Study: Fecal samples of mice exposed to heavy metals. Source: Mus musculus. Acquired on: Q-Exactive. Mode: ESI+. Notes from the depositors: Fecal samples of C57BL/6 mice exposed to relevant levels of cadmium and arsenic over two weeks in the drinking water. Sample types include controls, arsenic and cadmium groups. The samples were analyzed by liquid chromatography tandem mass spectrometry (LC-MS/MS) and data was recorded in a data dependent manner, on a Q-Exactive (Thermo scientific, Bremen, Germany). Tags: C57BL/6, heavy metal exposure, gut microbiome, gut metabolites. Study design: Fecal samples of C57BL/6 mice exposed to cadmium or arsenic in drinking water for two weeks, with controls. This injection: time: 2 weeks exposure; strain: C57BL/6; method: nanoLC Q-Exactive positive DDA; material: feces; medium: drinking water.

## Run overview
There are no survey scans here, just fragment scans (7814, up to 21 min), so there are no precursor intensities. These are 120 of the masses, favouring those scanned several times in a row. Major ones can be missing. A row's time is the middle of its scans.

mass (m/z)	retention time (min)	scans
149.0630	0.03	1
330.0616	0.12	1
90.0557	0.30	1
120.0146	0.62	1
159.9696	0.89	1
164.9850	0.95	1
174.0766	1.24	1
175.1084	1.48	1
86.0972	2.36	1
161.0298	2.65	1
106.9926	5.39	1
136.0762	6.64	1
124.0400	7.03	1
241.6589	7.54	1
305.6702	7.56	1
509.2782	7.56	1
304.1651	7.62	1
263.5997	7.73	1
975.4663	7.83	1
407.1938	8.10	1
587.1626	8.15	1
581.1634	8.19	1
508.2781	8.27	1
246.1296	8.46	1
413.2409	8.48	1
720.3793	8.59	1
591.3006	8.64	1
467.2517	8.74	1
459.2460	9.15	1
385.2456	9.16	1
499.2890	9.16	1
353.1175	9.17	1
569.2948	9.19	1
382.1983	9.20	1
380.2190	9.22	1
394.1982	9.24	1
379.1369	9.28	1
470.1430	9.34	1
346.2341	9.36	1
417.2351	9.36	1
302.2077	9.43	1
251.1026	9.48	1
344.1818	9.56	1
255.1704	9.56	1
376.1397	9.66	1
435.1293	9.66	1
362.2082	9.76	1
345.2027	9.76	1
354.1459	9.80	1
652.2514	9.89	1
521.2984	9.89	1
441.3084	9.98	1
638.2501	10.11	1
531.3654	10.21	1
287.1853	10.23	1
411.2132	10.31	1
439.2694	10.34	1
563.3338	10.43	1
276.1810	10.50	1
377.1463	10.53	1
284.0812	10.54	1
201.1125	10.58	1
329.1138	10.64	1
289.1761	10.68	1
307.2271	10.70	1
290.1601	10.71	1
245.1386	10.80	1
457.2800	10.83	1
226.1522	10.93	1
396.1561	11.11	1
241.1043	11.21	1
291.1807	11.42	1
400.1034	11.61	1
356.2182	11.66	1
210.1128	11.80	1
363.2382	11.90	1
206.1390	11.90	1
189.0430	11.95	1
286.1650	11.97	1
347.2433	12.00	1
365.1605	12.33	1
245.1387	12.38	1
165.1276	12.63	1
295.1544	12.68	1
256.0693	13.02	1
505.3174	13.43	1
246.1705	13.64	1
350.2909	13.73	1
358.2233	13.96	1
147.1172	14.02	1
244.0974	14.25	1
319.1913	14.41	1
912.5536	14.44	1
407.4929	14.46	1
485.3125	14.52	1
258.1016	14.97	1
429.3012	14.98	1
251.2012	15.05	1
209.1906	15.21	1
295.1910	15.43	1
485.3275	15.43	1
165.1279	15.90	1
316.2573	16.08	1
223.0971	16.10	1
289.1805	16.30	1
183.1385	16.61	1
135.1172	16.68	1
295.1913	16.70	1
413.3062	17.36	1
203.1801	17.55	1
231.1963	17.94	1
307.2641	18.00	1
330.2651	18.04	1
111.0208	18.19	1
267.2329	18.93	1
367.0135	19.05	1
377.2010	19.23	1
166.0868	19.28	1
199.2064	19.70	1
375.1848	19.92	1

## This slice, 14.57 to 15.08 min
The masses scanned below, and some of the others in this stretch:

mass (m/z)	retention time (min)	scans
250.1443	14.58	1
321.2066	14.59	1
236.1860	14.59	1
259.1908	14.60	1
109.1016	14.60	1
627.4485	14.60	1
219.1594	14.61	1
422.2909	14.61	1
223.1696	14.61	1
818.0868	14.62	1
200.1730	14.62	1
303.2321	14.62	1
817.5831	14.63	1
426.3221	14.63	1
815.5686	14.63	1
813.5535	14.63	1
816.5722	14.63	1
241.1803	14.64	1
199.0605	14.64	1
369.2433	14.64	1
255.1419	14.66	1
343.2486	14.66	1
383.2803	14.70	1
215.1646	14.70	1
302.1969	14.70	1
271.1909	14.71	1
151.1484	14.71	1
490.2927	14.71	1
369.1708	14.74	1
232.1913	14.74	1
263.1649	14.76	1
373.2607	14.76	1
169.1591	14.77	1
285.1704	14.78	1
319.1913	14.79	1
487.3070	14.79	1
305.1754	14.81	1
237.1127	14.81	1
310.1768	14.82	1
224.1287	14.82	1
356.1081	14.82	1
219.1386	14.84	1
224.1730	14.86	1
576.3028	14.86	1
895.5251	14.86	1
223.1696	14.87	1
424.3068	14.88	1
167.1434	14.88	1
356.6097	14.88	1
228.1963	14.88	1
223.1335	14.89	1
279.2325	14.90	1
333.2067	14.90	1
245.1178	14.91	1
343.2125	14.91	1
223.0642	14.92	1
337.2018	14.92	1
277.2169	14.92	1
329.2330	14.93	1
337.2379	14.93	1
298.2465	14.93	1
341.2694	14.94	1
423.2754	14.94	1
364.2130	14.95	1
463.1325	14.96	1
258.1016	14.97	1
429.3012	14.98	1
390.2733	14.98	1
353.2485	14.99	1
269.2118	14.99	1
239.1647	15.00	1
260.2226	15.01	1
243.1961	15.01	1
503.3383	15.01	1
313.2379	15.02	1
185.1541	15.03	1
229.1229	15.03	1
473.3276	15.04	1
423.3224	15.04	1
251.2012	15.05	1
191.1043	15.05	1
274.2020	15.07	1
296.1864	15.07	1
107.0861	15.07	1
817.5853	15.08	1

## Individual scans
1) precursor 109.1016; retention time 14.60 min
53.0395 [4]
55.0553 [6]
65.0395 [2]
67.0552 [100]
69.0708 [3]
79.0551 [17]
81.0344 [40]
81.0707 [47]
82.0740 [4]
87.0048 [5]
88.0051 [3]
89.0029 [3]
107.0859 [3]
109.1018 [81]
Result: Ion formula C8H13+; adduct and structure open. (p = 1.00).
Annotated peaks:
- 109.1018 C8H13+ (precursor)
- 81.0707 C6H9+ loss of C2H4
- 79.0551 C6H7+ loss of C2H6
- 67.0552 C5H7+ loss of C3H6
- 55.0553 C4H7+ loss of C4H6
- 53.0395 C4H5+ loss of C4H8

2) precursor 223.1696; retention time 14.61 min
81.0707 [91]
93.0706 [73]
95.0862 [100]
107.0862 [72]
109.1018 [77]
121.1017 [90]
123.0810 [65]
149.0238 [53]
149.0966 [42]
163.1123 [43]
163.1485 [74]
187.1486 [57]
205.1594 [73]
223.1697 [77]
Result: Ion formula C14H23O2+; adduct and structure open. (p = 1.00).
Annotated peaks:
- 223.1697 C14H23O2+ (precursor)
- 205.1594 C14H21O+ loss of H2O
- 187.1486 C14H19+ loss of 2 H2O
- 163.1485 C12H19+ loss of C2H4O2
- 163.1123 C11H15O+ loss of C3H8O
- 149.0966 C10H13O+ loss of C4H10O
- 123.0810 C8H11O+ loss of C6H12O
- 121.1017 C9H13+ loss of C5H10O2
- 109.1018 C8H13+ loss of C6H10O2
- 107.0862 C8H11+ loss of C6H12O2
- 95.0862 C7H11+ loss of C7H12O2
- 93.0706 C7H9+ loss of C7H14O2
- 81.0707 C6H9+ loss of C8H14O2

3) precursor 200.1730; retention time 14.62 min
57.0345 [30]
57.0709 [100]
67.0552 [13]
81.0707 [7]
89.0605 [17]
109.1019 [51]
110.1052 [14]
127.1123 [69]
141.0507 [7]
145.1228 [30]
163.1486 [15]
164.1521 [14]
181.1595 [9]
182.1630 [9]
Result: Ion formula C12H23O2+; adduct and structure open. The selected precursor is its M+1 isotope peak. (p = 0.98)

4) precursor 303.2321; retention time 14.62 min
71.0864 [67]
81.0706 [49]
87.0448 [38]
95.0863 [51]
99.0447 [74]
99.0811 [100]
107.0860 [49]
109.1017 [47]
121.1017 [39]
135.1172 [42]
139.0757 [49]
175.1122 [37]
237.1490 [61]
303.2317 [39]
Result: Ion formula C20H31O2+; adduct and structure open. (p = 1.00).
Annotated peaks:
- 303.2317 C20H31O2+ (precursor)
- 175.1122 C12H15O+ loss of C8H16O
- 139.0757 C8H11O2+ loss of C12H20
- 135.1172 C10H15+ loss of C10H16O2
- 121.1017 C9H13+ loss of C11H18O2
- 109.1017 C8H13+ loss of C12H18O2
- 107.0860 C8H11+ loss of C12H20O2
- 99.0811 C6H11O+
- 99.0447 C5H7O2+
- 95.0863 C7H11+
- 87.0448 C4H7O2+
- 81.0706 C6H9+
- 71.0864 C5H11+

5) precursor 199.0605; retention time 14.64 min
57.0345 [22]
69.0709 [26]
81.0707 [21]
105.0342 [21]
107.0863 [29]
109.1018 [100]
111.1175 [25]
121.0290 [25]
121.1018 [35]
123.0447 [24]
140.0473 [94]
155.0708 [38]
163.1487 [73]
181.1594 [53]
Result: Ion formula probably C9H11O5+. (p = 0.68).
Annotated peaks:
- 155.0708 C8H11O3+ loss of CO2
- 140.0473 C7H8O3+•
- 123.0447 C7H7O2+ loss of C2H4O3
- 121.0290 C7H5O2+ loss of C2H6O3
- 105.0342 C7H5O+ loss of C2H6O4
- 81.0707 C6H9+ loss of C3H2O5
- 69.0709 C5H9+ loss of C4H2O5
- 57.0345 C3H5O+ loss of C6H6O4

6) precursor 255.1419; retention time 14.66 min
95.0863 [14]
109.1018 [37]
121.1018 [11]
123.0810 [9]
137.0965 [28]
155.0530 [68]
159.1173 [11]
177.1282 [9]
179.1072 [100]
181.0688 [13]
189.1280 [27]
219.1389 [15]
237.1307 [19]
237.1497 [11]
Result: Ion C14H23O2S+, likely [M+H]+ of C14H22O2S; structure open. (p = 0.81).
Annotated peaks:
- 219.1389 C14H19O2+
- 189.1280 C13H17O+
- 181.0688 C10H13OS+ loss of C4H10O
- 179.1072 C11H15O2+ loss of C3H8S
- 177.1282 C12H17O+ loss of C2H6OS
- 159.1173 C12H15+
- 155.0530 C8H11OS+ loss of C6H12O
- 137.0965 C9H13O+ loss of C5H10OS
- 123.0810 C8H11O+ loss of C6H12OS
- 121.1018 C9H13+ loss of C5H10O2S
- 109.1018 C8H13+ loss of C6H10O2S
- 95.0863 C7H11+ loss of C7H12O2S

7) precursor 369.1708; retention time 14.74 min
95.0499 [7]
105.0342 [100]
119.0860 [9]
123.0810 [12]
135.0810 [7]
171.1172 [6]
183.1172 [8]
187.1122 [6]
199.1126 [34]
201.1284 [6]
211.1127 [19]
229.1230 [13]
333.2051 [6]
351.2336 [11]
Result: Ion formula probably C22H25O5+. (p = 0.89).
Annotated peaks:
- 229.1230 C15H17O2+ loss of C7H8O3
- 211.1127 C15H15O+ loss of C7H10O4
- 201.1284 C14H17O+ loss of C8H8O4
- 199.1126 C14H15O+ loss of C8H10O4
- 187.1122 C13H15O+ loss of C9H10O4
- 183.1172 C14H15+ loss of C8H10O5
- 171.1172 C13H15+ loss of C9H10O5
- 135.0810 C9H11O+
- 123.0810 C8H11O+
- 119.0860 C9H11+
- 105.0342 C7H5O+
- 95.0499 C6H7O+

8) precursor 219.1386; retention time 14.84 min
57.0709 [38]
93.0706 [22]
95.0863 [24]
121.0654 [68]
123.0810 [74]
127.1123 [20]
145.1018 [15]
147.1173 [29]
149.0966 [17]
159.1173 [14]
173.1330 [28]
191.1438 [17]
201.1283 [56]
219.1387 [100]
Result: Ion formula C14H19O2+; adduct and structure open. (p = 1.00).
Annotated peaks:
- 219.1387 C14H19O2+ (precursor)
- 201.1283 C14H17O+ loss of H2O
- 191.1438 C13H19O+ loss of CO
- 173.1330 C13H17+ loss of CH2O2
- 159.1173 C12H15+ loss of C2H4O2
- 149.0966 C10H13O+ loss of C4H6O
- 147.1173 C11H15+ loss of C3H4O2
- 145.1018 C11H13+ loss of C3H6O2
- 127.1123 C8H15O+ loss of C6H4O
- 123.0810 C8H11O+ loss of C6H8O
- 121.0654 C8H9O+ loss of C6H10O
- 95.0863 C7H11+ loss of C7H8O2
- 93.0706 C7H9+ loss of C7H10O2
- 57.0709 C4H9+ loss of C10H10O2

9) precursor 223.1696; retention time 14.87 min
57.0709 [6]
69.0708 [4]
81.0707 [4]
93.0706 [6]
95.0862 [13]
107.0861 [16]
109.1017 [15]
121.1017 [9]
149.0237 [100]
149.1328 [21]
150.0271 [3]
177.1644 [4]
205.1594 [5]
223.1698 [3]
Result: Ion formula C14H23O2+; adduct and structure open. Some main peaks are unassigned, so the spectrum may be mixed.

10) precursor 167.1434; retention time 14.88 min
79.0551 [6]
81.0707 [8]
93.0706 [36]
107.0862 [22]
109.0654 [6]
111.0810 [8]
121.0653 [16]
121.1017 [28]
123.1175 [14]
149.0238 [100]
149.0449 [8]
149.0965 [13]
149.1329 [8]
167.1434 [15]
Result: Ion formula C11H19O+; adduct and structure open.

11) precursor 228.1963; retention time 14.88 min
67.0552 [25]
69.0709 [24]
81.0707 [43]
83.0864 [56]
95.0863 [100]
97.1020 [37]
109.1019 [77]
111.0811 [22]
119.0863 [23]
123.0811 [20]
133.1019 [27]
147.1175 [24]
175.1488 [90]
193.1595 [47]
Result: Ion formula C13H26NO2+; adduct and structure open. (p = 1.00). Class: Fatty Acyls.
Annotated peaks:
- 193.1595 C13H21O+ loss of H2O + NH3
- 175.1488 C13H19+ loss of 2 H2O + NH3
- 147.1175 C11H15+
- 133.1019 C10H13+
- 123.0811 C8H11O+
- 119.0863 C9H11+
- 111.0811 C7H11O+ loss of C6H15NO
- 109.1019 C8H13+ loss of C5H13NO2
- 97.1020 C7H13+ loss of C6H13NO2
- 95.0863 C7H11+ loss of C6H15NO2
- 83.0864 C6H11+ loss of C7H15NO2
- 81.0707 C6H9+ loss of C7H17NO2
- 69.0709 C5H9+ loss of C8H17NO2
- 67.0552 C5H7+ loss of C8H19NO2

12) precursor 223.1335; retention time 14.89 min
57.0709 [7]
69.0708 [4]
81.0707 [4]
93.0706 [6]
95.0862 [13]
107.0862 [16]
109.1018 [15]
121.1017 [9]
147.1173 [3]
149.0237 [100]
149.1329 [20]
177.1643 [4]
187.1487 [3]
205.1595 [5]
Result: Ion C13H19O3+, likely [M+H]+ of C13H18O3; structure open. Some main peaks are unassigned, so the spectrum may be mixed.

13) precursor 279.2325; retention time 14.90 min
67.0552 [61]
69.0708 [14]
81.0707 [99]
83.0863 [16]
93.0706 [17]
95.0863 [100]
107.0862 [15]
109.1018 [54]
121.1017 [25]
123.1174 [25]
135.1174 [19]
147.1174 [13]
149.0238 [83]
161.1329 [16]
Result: Ion formula C18H31O2+; adduct and structure open. (p = 1.00). Class: Fatty Acyls.
Annotated peaks:
- 161.1329 C12H17+ loss of C6H14O2
- 147.1174 C11H15+ loss of C7H16O2
- 135.1174 C10H15+ loss of C8H16O2
- 123.1174 C9H15+ loss of C9H16O2
- 121.1017 C9H13+ loss of C9H18O2
- 109.1018 C8H13+ loss of C10H18O2
- 107.0862 C8H11+ loss of C10H20O2
- 95.0863 C7H11+ loss of C11H20O2
- 93.0706 C7H9+ loss of C11H22O2
- 83.0863 C6H11+ loss of C12H20O2
- 81.0707 C6H9+ loss of C12H22O2
- 69.0708 C5H9+
- 67.0552 C5H7+

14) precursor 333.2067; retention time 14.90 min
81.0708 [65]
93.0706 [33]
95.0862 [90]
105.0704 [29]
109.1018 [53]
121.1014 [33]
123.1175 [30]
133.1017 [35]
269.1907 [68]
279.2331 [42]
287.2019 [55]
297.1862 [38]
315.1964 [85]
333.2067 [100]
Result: Ion formula C20H29O4+; adduct and structure open. This scan alone may not settle the call. (p = 0.97).
Annotated peaks:
- 333.2067 C20H29O4+ (precursor)
- 315.1964 C20H27O3+ loss of H2O
- 297.1862 C20H25O2+ loss of 2 H2O
- 287.2019 C19H27O2+ loss of CH2O2
- 269.1907 C19H25O+ loss of CH2O2 + H2O
- 133.1017 C10H13+
- 123.1175 C9H15+
- 121.1014 C9H13+
- 109.1018 C8H13+
- 105.0704 C8H9+
- 95.0862 C7H11+
- 93.0706 C7H9+
- 81.0708 C6H9+

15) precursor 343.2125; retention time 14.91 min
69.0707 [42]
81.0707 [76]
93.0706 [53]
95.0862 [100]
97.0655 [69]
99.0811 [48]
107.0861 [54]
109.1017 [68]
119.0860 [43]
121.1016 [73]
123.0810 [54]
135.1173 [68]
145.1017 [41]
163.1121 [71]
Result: Ion C18H31O6+, likely [M+H]+ of C18H30O6; structure open. (p = 0.78).
Annotated peaks:
- 163.1121 C11H15O+ loss of C7H16O5
- 145.1017 C11H13+
- 135.1173 C10H15+
- 123.0810 C8H11O+
- 121.1016 C9H13+
- 119.0860 C9H11+
- 109.1017 C8H13+
- 107.0861 C8H11+
- 99.0811 C6H11O+
- 97.0655 C6H9O+
- 95.0862 C7H11+
- 93.0706 C7H9+
- 81.0707 C6H9+
- 69.0707 C5H9+

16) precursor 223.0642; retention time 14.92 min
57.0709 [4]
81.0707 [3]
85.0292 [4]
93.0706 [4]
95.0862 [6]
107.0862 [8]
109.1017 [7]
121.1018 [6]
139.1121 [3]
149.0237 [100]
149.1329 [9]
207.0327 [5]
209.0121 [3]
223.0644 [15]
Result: By mass alone: 107.0862 C8H11+, 95.0862 C7H11+. No formula scored well. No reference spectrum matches.

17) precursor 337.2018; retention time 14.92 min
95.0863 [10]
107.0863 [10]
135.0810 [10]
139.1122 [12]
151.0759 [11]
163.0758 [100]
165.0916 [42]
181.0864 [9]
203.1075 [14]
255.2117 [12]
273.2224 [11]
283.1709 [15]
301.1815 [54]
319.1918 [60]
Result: Ion formula C19H29O5+; adduct and structure open. (p = 1.00).
Annotated peaks:
- 319.1918 C19H27O4+ loss of H2O
- 301.1815 C19H25O3+ loss of 2 H2O
- 283.1709 C19H23O2+ loss of 3 H2O
- 203.1075 C13H15O2+ loss of C6H14O3
- 181.0864 C10H13O3+ loss of C9H16O2
- 165.0916 C10H13O2+ loss of C9H16O3
- 163.0758 C10H11O2+ loss of C9H18O3
- 151.0759 C9H11O2+ loss of C10H18O3
- 139.1122 C9H15O+ loss of C10H14O4
- 135.0810 C9H11O+
- 107.0863 C8H11+
- 95.0863 C7H11+

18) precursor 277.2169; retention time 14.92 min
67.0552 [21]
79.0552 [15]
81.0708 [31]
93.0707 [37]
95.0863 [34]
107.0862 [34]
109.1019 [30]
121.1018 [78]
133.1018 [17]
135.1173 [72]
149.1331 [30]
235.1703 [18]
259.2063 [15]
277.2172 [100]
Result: Ion formula C18H29O2+; adduct and structure open. (p = 1.00).
Annotated peaks:
- 277.2172 C18H29O2+ (precursor)
- 259.2063 C18H27O+ loss of H2O
- 235.1703 C15H23O2+ loss of C3H6
- 149.1331 C11H17+ loss of C7H12O2
- 135.1173 C10H15+ loss of C8H14O2
- 133.1018 C10H13+ loss of C8H16O2
- 121.1018 C9H13+ loss of C9H16O2
- 109.1019 C8H13+ loss of C10H16O2
- 107.0862 C8H11+ loss of C10H18O2
- 95.0863 C7H11+ loss of C11H18O2
- 93.0707 C7H9+ loss of C11H20O2
- 81.0708 C6H9+ loss of C12H20O2
- 79.0552 C6H7+ loss of C12H22O2
- 67.0552 C5H7+

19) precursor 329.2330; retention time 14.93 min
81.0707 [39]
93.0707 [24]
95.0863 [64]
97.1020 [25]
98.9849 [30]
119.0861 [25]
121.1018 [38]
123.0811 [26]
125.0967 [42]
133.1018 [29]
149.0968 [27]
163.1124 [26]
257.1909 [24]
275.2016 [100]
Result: Mass differences fit 3 H2O to 275.2016. By mass alone: 123.0811 C8H11O+, 121.1018 C9H13+, 119.0861 C9H11+, 97.1020 C7H13+, 95.0863 C7H11+, 93.0707 C7H9+, 81.0707 C6H9+. No formula scored well. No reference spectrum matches.

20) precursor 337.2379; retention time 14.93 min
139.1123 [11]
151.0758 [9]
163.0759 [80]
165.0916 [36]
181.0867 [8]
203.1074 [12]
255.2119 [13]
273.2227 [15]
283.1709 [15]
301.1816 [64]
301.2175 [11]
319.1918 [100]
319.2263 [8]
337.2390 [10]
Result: Ion C20H33O4+, likely [M+H]+ of C20H32O4; structure open. Some main peaks are unassigned, so the spectrum may be mixed.

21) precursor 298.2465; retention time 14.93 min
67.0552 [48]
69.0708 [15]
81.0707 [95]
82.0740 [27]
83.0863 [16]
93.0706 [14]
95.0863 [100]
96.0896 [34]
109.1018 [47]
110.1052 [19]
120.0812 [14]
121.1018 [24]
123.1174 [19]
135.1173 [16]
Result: By mass alone: 95.0863 C7H11+, 93.0706 C7H9+, 83.0863 C6H11+, 81.0707 C6H9+, 69.0708 C5H9+, 67.0552 C5H7+. No formula scored well. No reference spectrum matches.

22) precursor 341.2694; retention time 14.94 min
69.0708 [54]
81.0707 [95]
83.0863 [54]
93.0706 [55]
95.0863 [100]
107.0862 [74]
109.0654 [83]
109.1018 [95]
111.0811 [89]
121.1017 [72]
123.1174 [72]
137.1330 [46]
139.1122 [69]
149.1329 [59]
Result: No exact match. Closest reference: FA 18:1;O2 ([M+H-H2O]+ 297.2424), shifted by +44.0262 (+C2H4O). Ion formula C20H37O4+. The formula is firmer than the structure.
Annotated peaks:
- 149.1329 C11H17+ loss of C9H20O4
- 139.1122 C9H15O+
- 137.1330 C10H17+
- 123.1174 C9H15+
- 121.1017 C9H13+
- 111.0811 C7H11O+
- 109.1018 C8H13+
- 107.0862 C8H11+
- 95.0863 C7H11+
- 93.0706 C7H9+
- 83.0863 C6H11+
- 81.0707 C6H9+
- 69.0708 C5H9+

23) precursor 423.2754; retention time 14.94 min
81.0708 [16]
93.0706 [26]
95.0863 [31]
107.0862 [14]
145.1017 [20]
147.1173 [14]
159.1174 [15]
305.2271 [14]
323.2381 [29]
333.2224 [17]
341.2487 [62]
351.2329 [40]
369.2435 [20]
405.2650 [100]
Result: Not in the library, but it fragments like a known compound (CC(CCC(=O)O)C1CCC2C3C(=O)C(O)C4CC(O)CCC4(C)C3CCC12C) offset by +15.9949 = +O. That gives C24H38O6 ([M+H]+). Treat the relationship as a lead only.
Annotated peaks:
- 405.2650 C24H37O5+ loss of H2O
- 369.2435 C24H33O3+ loss of 3 H2O
- 351.2329 C24H31O2+
- 341.2487 C23H33O2+
- 333.2224 C24H29O+
- 323.2381 C23H31O+
- 159.1174 C12H15+
- 147.1173 C11H15+
- 145.1017 C11H13+
- 107.0862 C8H11+
- 95.0863 C7H11+
- 93.0706 C7H9+
- 81.0708 C6H9+

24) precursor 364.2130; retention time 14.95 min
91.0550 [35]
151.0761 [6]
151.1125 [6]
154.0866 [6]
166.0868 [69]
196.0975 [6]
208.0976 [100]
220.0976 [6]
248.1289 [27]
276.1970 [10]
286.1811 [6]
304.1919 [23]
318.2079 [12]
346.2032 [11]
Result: Ion C20H30NO5+, likely [M+H]+ of C20H29NO5; structure open. (p = 0.90).
Annotated peaks:
- 346.2032 C20H28NO4+ loss of H2O
- 318.2079 C19H28NO3+ loss of CH2O2
- 304.1919 C18H26NO3+ loss of C2H4O2
- 286.1811 C18H24NO2+ loss of C2H6O3
- 276.1970 C17H26NO2+ loss of C3H4O3
- 248.1289 C14H18NO3+ loss of C6H12O2
- 220.0976 C12H14NO3+ loss of C8H16O2
- 208.0976 C11H14NO3+ loss of C9H16O2
- 196.0975 C10H14NO3+ loss of C10H16O2
- 166.0868 C9H12NO2+ loss of C11H18O3
- 154.0866 C8H12NO2+
- 151.1125 C10H15O+
- 151.0761 C9H11O2+
- 91.0550 C7H7+

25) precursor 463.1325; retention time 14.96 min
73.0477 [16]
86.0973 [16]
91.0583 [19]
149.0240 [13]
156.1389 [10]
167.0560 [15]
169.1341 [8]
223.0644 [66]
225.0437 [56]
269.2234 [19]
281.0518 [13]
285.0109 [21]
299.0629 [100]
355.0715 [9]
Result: By mass alone: 86.0973 C5H12N+. No formula scored well. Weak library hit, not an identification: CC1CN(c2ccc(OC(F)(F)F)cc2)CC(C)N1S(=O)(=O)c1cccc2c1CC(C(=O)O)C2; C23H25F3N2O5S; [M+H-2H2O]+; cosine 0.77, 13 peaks.

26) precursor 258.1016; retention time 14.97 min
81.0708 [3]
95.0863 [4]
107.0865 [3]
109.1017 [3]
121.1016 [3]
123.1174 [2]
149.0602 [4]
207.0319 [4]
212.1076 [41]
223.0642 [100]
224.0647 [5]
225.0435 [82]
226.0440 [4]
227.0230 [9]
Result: Reads as siloxane background ion. (p = 0.95)

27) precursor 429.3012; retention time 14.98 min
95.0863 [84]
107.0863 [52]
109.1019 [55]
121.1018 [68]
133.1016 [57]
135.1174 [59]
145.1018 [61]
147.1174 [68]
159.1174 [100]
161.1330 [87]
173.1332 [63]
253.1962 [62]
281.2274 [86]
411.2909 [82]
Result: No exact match. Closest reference: Muricholic acid, CC(CCC(=O)O)C1CCC2C3C(O)C(O)C4CC(O)CCC4(C)C3CCC12C ([M+H-2H2O]+ 373.2737), shifted by +56.0262 (+C3H4O). That gives C27H41O4+. The link is tentative.
Annotated peaks:
- 411.2909 C27H39O3+ loss of H2O
- 173.1332 C13H17+
- 161.1330 C12H17+
- 159.1174 C12H15+
- 147.1174 C11H15+
- 145.1018 C11H13+
- 135.1174 C10H15+
- 133.1016 C10H13+
- 121.1018 C9H13+
- 109.1019 C8H13+
- 107.0863 C8H11+
- 95.0863 C7H11+

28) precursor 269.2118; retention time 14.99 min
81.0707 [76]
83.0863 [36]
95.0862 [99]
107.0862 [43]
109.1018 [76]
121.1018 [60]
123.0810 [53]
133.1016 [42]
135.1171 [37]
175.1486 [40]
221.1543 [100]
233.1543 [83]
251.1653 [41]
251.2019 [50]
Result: Ion formula C16H29O3+; adduct and structure open. (p = 0.93).
Possible structures for C16H28O3 [M+H]+ (probability):
- oxacycloheptadecane-2,13-dione, O=C1CCCCCCCCCCC(=O)OCCCC1: 0.07
- oxacycloheptadecane-2,14-dione, O=C1CCCCCCCCCCCC(=O)OCCC1: 0.05
- none of these: 0.88
Annotated peaks:
- 251.2019 C16H27O2+ loss of H2O
- 221.1543 C14H21O2+
- 175.1486 C13H19+
- 135.1171 C10H15+ loss of C6H14O3
- 133.1016 C10H13+
- 123.0810 C8H11O+ loss of C8H18O2
- 121.1018 C9H13+ loss of C7H16O3
- 109.1018 C8H13+ loss of C8H16O3
- 107.0862 C8H11+ loss of C8H18O3
- 95.0862 C7H11+ loss of C9H18O3
- 83.0863 C6H11+ loss of C10H18O3
- 81.0707 C6H9+ loss of C10H20O3

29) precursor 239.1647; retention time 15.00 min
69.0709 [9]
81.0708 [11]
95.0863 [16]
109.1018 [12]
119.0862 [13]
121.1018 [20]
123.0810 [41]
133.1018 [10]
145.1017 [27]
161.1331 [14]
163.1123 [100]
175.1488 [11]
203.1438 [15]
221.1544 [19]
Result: Level 3: related to the [M+H-H2O]+ ion of 5-hydroxyculmorin, CC1(C)C(O)CCC2(C)C3C(O)CC2(C)C(O)C31, with +O -CH2 (+1.9793 Da). Ion formula C14H23O3+. The formula is firmer than the structure.
Annotated peaks:
- 221.1544 C14H21O2+ loss of H2O
- 203.1438 C14H19O+ loss of 2 H2O
- 175.1488 C13H19+ loss of CH2O2 + H2O
- 163.1123 C11H15O+ loss of C3H8O2
- 161.1331 C12H17+ loss of C2H6O3
- 145.1017 C11H13+
- 133.1018 C10H13+ loss of C4H10O3
- 123.0810 C8H11O+ loss of C6H12O2
- 121.1018 C9H13+ loss of C5H10O3
- 119.0862 C9H11+ loss of C5H12O3
- 109.1018 C8H13+ loss of C6H10O3
- 95.0863 C7H11+ loss of C7H12O3
- 81.0708 C6H9+ loss of C8H14O3
- 69.0709 C5H9+ loss of C9H14O3

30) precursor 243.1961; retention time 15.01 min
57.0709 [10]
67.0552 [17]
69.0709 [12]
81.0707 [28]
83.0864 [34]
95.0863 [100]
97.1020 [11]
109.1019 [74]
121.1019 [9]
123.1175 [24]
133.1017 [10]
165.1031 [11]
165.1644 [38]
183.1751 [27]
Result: Ion formula C14H27O3+; adduct and structure open. (p = 1.00).
Possible structures for C14H26O3 [M+H]+ (probability):
- [(Z)-12-hydroxydodec-9-enyl] acetate, CC(=O)OCCCCCCCCC=CCCO: 0.15
- none of these: 0.85
Annotated peaks:
- 183.1751 C12H23O+ loss of C2H4O2
- 165.1644 C12H21+ loss of C2H6O3
- 133.1017 C10H13+
- 123.1175 C9H15+ loss of C5H12O3
- 121.1019 C9H13+
- 109.1019 C8H13+ loss of C6H14O3
- 97.1020 C7H13+ loss of C7H14O3
- 95.0863 C7H11+ loss of C7H16O3
- 83.0864 C6H11+ loss of C8H16O3
- 81.0707 C6H9+ loss of C8H18O3
- 69.0709 C5H9+ loss of C9H18O3
- 67.0552 C5H7+ loss of C9H20O3
- 57.0709 C4H9+ loss of C10H18O3

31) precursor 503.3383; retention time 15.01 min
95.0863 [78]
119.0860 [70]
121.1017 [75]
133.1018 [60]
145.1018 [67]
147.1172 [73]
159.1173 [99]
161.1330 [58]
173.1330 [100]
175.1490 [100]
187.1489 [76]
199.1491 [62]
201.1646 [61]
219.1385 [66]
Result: [M+H]+ of C30H46O6. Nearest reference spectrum ilexgeninA, CC1CCC2(C(=O)O)CCC3(C)C(=CCC4C5(C)CCC(O)C(C)(C(=O)O)C5CCC43C)C2C1(C)O; the fit is partial, so an isomer is as likely. Belongs to Prenol lipids.
Annotated peaks:
- 219.1385 C14H19O2+
- 201.1646 C15H21+
- 199.1491 C15H19+
- 187.1489 C14H19+
- 175.1490 C13H19+
- 173.1330 C13H17+
- 161.1330 C12H17+
- 159.1173 C12H15+
- 147.1172 C11H15+
- 145.1018 C11H13+
- 133.1018 C10H13+
- 121.1017 C9H13+
- 119.0860 C9H11+
- 95.0863 C7H11+

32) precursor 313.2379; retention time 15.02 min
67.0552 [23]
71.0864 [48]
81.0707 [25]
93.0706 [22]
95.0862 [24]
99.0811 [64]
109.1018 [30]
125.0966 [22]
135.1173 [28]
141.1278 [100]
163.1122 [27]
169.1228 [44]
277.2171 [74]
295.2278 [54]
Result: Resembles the [M+H]+ spectrum of FA 18:2;O (m/z 297.2424); the precursor differs by +O. Ion C18H33O4+, neutral C18H32O4. Treat the relationship as a lead only.
Annotated peaks:
- 295.2278 C18H31O3+ loss of H2O
- 277.2171 C18H29O2+ loss of 2 H2O
- 169.1228 C10H17O2+ loss of C8H16O2
- 163.1122 C11H15O+
- 135.1173 C10H15+ loss of C8H18O4
- 125.0966 C8H13O+ loss of C10H20O3
- 109.1018 C8H13+
- 99.0811 C6H11O+
- 95.0862 C7H11+
- 93.0706 C7H9+
- 81.0707 C6H9+
- 71.0864 C5H11+
- 67.0552 C5H7+

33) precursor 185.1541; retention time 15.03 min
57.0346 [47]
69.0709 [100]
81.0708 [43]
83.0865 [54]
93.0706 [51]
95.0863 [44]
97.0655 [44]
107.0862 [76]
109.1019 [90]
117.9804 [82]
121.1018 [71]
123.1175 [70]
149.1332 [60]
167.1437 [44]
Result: Ion C11H21O2+, likely [M+H]+ of C11H20O2; structure open. (p = 0.95).
Annotated peaks:
- 167.1437 C11H19O+ loss of H2O
- 149.1332 C11H17+ loss of 2 H2O
- 123.1175 C9H15+ loss of C2H6O2
- 121.1018 C9H13+
- 109.1019 C8H13+ loss of C3H8O2
- 107.0862 C8H11+
- 97.0655 C6H9O+ loss of C5H12O
- 95.0863 C7H11+ loss of C4H10O2
- 93.0706 C7H9+
- 83.0865 C6H11+ loss of C5H10O2
- 81.0708 C6H9+ loss of C5H12O2
- 69.0709 C5H9+ loss of C6H12O2
- 57.0346 C3H5O+ loss of C8H16O

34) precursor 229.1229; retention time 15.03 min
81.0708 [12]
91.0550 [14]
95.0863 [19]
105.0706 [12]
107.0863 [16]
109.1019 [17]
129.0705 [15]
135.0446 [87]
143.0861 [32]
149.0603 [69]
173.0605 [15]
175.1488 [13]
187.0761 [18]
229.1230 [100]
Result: Ion formula C15H17O2+; adduct and structure open. (p = 0.99).
Annotated peaks:
- 229.1230 C15H17O2+ (precursor)
- 187.0761 C12H11O2+ loss of C3H6
- 173.0605 C11H9O2+ loss of C4H8
- 149.0603 C9H9O2+ loss of C6H8
- 143.0861 C11H11+ loss of C4H6O2
- 135.0446 C8H7O2+ loss of C7H10
- 129.0705 C10H9+ loss of C5H8O2
- 109.1019 C8H13+ loss of C7H4O2
- 107.0863 C8H11+ loss of C7H6O2
- 105.0706 C8H9+ loss of C7H8O2
- 95.0863 C7H11+ loss of C8H6O2
- 91.0550 C7H7+ loss of C8H10O2
- 81.0708 C6H9+ loss of C9H8O2

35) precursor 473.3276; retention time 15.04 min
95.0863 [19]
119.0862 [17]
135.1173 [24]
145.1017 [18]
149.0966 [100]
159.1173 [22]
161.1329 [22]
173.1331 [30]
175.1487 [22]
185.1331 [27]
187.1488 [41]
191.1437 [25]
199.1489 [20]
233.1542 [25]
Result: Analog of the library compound (C=C(C)C1CCC2(C(=O)O)CCC3(C)C(CCC4C5(C)CCC(=O)C(C)(C)C5C(O)CC43C)C12); mass difference +1.9793, +O -CH2. So [M+H]+ of C29H44O5. Treat the relationship as a lead only.
Annotated peaks:
- 233.1542 C15H21O2+
- 199.1489 C15H19+
- 191.1437 C13H19O+
- 187.1488 C14H19+
- 185.1331 C14H17+
- 175.1487 C13H19+
- 173.1331 C13H17+
- 161.1329 C12H17+
- 159.1173 C12H15+
- 149.0966 C10H13O+
- 145.1017 C11H13+
- 135.1173 C10H15+
- 119.0862 C9H11+
- 95.0863 C7H11+

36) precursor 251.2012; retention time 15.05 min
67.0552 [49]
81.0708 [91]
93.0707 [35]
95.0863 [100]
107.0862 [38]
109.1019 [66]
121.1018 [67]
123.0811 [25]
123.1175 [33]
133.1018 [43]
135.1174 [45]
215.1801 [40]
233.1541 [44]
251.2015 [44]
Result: Ion formula C16H27O2+; adduct and structure open. (p = 1.00).
Annotated peaks:
- 251.2015 C16H27O2+ (precursor)
- 215.1801 C16H23+ loss of 2 H2O
- 135.1174 C10H15+ loss of C6H12O2
- 133.1018 C10H13+ loss of C6H14O2
- 123.1175 C9H15+ loss of C7H12O2
- 123.0811 C8H11O+ loss of C8H16O
- 121.1018 C9H13+ loss of C7H14O2
- 109.1019 C8H13+ loss of C8H14O2
- 107.0862 C8H11+ loss of C8H16O2
- 95.0863 C7H11+ loss of C9H16O2
- 93.0707 C7H9+ loss of C9H18O2
- 81.0708 C6H9+ loss of C10H18O2
- 67.0552 C5H7+ loss of C11H20O2

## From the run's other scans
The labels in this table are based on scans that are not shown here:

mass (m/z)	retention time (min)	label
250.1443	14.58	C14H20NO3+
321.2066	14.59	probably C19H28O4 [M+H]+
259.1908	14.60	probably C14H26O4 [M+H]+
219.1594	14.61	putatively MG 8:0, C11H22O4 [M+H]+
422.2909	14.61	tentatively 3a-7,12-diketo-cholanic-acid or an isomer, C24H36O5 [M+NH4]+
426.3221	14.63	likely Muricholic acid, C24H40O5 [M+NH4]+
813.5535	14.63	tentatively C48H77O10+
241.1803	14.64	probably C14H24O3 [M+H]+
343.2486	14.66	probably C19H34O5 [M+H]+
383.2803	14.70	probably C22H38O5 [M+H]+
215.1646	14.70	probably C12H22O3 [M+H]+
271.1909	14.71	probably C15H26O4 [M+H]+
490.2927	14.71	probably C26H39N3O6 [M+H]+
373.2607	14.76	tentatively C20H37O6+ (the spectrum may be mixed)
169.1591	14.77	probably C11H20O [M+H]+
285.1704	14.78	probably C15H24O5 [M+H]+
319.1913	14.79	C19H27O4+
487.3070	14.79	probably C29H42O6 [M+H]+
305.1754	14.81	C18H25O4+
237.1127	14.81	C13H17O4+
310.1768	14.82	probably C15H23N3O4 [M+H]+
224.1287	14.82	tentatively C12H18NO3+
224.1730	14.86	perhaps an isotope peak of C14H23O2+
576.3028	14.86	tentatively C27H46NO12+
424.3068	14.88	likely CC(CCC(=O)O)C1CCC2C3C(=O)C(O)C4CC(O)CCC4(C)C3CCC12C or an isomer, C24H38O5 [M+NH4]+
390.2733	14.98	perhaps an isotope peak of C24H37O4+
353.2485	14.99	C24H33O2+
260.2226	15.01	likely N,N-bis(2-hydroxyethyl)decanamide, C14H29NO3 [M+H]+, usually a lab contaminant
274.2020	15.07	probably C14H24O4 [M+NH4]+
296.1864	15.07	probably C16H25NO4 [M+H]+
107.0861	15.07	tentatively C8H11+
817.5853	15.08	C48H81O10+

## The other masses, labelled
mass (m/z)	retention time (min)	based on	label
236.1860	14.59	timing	probably [M+NH4]+ of the molecule that gives 219.1594 (putatively MG 8:0)
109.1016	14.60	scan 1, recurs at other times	C8H13+ (perhaps background, or a peak's tail)
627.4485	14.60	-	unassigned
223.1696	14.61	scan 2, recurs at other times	C14H23O2+ (perhaps background, or a peak's tail)
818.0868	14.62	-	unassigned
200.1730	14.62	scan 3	perhaps an isotope peak of C12H23O2+
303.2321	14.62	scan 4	C20H31O2+
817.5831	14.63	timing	probably [2M+H]+ of the molecule that gives 426.3221 (likely Muricholic acid)
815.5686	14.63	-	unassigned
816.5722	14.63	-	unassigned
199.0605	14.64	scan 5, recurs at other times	tentatively C9H11O5+ (perhaps background, or a peak's tail)
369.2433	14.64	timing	probably [M+H-2H2O]+ of the molecule that gives 422.2909 (tentatively 3a-7,12-diketo-cholanic-acid or an isomer)
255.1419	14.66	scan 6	probably C14H22O2S [M+H]+
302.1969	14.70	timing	probably [M+NH4]+ of the molecule that gives 285.1704 (C15H24O5)
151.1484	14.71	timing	probably [M+H-H2O]+ of the molecule that gives 169.1591 (C11H20O)
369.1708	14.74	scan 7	tentatively C22H25O5+
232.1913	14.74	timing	probably [M+NH4]+ of the molecule that gives 215.1646 (C12H22O3)
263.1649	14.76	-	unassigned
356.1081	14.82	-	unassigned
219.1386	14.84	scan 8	C14H19O2+
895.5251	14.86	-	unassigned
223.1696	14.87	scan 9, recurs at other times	probably C14H23O2+ (the spectrum may be mixed) (perhaps background, or a peak's tail)
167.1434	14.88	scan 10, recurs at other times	probably C11H19O+ (perhaps background, or a peak's tail)
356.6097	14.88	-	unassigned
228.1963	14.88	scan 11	C13H26NO2+
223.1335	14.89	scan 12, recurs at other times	probably C13H18O3 [M+H]+ (the spectrum may be mixed) (perhaps background, or a peak's tail)
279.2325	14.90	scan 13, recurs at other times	C18H31O2+ (perhaps background, or a peak's tail)
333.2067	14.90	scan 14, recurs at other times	probably C20H29O4+ (perhaps background, or a peak's tail)
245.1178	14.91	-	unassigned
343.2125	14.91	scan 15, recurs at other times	probably C18H30O6 [M+H]+ (perhaps background, or a peak's tail)
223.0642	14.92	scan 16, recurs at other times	unassigned (perhaps background, or a peak's tail)
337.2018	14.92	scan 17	C19H29O5+
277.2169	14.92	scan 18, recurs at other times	C18H29O2+ (perhaps background, or a peak's tail)
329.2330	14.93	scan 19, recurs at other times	unassigned (perhaps background, or a peak's tail)
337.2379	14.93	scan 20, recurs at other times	probably C20H32O4 [M+H]+ (the spectrum may be mixed) (perhaps background, or a peak's tail)
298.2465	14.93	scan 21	unassigned
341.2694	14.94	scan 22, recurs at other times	C20H37O4+ (perhaps background, or a peak's tail)
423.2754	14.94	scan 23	probably C24H38O6 [M+H]+
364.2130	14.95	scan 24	probably C20H29NO5 [M+H]+
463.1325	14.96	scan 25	unassigned
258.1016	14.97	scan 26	probably a siloxane background ion
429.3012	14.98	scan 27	C27H41O4+
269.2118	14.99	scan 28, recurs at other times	C16H29O3+ (perhaps background, or a peak's tail)
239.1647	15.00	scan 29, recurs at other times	C14H23O3+ (perhaps background, or a peak's tail)
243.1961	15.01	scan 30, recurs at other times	C14H27O3+ (perhaps background, or a peak's tail)
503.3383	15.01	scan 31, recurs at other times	tentatively ilexgeninA or an isomer, C30H46O6 [M+H]+ (perhaps background, or a peak's tail)
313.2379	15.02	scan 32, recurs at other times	probably C18H32O4 [M+H]+ (perhaps background, or a peak's tail)
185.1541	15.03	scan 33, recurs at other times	probably C11H20O2 [M+H]+ (perhaps background, or a peak's tail)
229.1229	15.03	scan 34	C15H17O2+
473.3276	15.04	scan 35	probably C29H44O5 [M+H]+
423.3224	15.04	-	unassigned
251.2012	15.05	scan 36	C16H27O2+
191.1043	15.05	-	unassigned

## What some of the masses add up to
- At 14.61 min, 2 masses probably come from one molecule, putatively MG 8:0 (C11H22O4): 219.1594 [M+H]+ and 236.1860 [M+NH4]+.
- At 14.61 min, 2 masses probably come from one molecule, tentatively 3a-7,12-diketo-cholanic-acid or an isomer (C24H36O5): 422.2909 [M+NH4]+ and 369.2433 [M+H-2H2O]+.
- At 14.63 min, 2 masses probably come from one molecule, likely Muricholic acid (C24H40O5): 426.3221 [M+NH4]+ and 817.5831 [2M+H]+.
- At 14.70 min, 2 masses probably come from one molecule, C12H22O3: 215.1646 [M+H]+ and 232.1913 [M+NH4]+.
- At 14.77 min, 2 masses probably come from one molecule, C11H20O: 169.1591 [M+H]+ and 151.1484 [M+H-H2O]+.
- At 14.78 min, 2 masses probably come from one molecule, C15H24O5: 285.1704 [M+H]+ and 302.1969 [M+NH4]+.